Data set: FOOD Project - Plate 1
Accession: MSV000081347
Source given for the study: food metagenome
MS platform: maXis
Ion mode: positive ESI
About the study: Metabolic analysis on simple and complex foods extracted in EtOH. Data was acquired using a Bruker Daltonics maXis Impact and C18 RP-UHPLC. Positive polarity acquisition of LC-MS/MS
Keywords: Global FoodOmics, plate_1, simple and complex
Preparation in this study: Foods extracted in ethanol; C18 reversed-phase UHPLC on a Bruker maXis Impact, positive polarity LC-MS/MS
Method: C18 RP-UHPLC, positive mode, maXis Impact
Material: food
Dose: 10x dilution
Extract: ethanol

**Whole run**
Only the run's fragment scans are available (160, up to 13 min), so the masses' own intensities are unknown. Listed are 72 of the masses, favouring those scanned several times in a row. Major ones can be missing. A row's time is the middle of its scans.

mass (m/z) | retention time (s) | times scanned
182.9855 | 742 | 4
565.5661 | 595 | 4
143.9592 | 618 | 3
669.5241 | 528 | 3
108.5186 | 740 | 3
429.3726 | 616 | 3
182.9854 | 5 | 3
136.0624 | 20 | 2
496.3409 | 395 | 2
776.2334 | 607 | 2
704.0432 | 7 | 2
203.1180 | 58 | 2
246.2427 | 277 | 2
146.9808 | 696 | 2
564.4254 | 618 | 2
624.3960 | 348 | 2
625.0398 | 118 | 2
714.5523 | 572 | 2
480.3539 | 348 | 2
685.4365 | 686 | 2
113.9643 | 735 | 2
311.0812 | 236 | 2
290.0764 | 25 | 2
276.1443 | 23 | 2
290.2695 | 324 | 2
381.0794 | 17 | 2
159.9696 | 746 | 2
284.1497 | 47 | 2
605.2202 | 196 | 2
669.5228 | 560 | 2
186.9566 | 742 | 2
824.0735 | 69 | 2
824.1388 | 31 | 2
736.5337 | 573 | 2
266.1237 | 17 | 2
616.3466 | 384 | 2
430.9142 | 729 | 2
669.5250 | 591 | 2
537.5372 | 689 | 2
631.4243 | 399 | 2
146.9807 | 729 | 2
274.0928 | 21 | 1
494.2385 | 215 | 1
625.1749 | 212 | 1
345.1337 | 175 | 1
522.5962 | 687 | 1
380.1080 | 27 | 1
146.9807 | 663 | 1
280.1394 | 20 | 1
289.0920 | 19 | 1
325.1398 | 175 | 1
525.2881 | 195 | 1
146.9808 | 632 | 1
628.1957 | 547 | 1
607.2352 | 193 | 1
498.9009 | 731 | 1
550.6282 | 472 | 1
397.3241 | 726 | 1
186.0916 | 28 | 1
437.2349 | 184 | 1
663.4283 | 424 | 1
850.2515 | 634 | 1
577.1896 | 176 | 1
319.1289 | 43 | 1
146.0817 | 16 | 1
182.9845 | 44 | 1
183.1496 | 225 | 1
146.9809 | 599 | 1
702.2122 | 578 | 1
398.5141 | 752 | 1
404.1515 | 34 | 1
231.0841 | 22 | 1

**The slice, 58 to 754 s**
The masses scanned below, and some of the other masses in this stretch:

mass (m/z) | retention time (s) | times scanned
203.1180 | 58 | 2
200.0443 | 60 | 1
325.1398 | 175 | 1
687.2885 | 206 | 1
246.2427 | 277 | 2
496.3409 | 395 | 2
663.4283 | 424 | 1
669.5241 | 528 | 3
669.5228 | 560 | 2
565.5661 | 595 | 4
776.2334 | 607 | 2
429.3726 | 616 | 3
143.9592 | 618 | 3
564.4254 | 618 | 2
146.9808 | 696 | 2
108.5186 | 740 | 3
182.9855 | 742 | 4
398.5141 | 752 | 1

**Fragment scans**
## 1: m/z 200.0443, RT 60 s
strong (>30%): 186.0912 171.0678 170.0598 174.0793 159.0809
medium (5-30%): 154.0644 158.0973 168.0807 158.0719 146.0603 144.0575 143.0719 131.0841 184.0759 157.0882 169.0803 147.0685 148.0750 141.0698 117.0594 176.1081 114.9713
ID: No formula scored well. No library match.

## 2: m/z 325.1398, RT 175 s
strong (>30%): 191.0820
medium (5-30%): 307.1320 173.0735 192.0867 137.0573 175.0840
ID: Likely Quinoxalinedione + 2Methyl +, Cc1cc2[nH]c(=O)c(=O)n(CC(O)C(O)C(O)CO)c2cc1C (C15H20N2O6, [M+H]+). Confidence 0.78. Likely class: Diazanaphthalenes.
Assigned peaks:
- 191.0820 C10H11N2O2+ from *n1c(=O)c(=O)[nH]c2cc(C)c(C)cc21
Ranked candidates for C15H20N2O6 [M+H]+:
- Quinoxalinedione + 2Methyl +, Cc1cc2[nH]c(=O)c(=O)n(CC(O)C(O)C(O)CO)c2cc1C, p=78%
- Cc1cc2[nH]c(=O)c(=O)[nH]c2c(CC(O)C(O)C(O)CO)c1C, p=5%
- none of these, p=17%

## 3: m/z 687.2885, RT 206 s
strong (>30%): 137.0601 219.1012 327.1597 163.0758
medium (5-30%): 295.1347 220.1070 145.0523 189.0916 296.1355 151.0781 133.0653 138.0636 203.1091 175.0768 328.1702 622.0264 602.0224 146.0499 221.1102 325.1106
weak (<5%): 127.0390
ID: [M+H]+ of C32H46O16; probably Secoisolariciresinol diglucoside, COc1cc(CC(COC2OC(CO)C(O)C(O)C2O)C(COC2OC(CO)C(O)C(O)C2O)Cc2ccc(O)c(OC)c2)ccc1O or a near isomer. Confidence 0.74. Likely class: Lignan glycosides.
Assigned peaks:
- 127.0390 C6H7O3+
- 133.0653 C9H9O+
- 137.0601 C8H9O2+
- 163.0758 C10H11O2+
- 189.0916 C12H13O2+
- 219.1012 C13H15O3+
- 295.1347 C19H19O3+
- 327.1597 C20H23O4+
Ranked candidates for C32H46O16 [M+H]+:
- Secoisolariciresinol diglucoside, COc1cc(CC(COC2OC(CO)C(O)C(O)C2O)C(COC2OC(CO)C(O)C(O)C2O)Cc2ccc(O)c(OC)c2)ccc1O, p=31%
- none of these, p=69%

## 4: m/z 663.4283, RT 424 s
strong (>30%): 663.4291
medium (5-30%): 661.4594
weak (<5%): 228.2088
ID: Ion formula C32H64NaO12+; adduct and structure open. This ion alone may not settle the call.

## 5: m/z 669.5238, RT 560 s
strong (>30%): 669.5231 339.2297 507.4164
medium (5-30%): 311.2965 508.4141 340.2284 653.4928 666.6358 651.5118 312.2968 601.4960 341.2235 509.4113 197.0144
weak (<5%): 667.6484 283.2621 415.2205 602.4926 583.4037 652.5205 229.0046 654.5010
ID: Neutral losses: H2O to 651.5118. Ranked ion formulas (unconfirmed): C41H69N2O5+, score 0.16. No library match.

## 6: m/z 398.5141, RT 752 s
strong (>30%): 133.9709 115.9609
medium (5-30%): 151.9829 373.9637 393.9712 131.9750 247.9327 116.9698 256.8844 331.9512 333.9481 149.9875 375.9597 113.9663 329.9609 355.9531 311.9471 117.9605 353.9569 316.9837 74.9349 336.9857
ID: Likely inorganic or metal-containing ion. Confidence 0.80.

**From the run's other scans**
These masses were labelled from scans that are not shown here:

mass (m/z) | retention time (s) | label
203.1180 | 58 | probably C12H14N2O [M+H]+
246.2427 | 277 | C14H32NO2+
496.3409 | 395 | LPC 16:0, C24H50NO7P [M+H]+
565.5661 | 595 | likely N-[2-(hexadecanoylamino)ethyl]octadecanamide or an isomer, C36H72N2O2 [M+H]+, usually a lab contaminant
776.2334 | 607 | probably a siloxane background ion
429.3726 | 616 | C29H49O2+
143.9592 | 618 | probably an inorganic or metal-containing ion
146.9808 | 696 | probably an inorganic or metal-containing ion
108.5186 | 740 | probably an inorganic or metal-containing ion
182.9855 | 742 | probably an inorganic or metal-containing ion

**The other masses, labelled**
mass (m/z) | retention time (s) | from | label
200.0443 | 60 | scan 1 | not assigned
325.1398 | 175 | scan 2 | likely Quinoxalinedione + 2Methyl +, C15H20N2O6 [M+H]+
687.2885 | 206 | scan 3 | likely Secoisolariciresinol diglucoside or an isomer, C32H46O16 [M+H]+
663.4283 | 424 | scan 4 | probably C32H64NaO12+
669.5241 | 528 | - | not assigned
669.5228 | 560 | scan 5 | not assigned
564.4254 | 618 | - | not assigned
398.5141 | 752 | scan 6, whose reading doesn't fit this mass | not assigned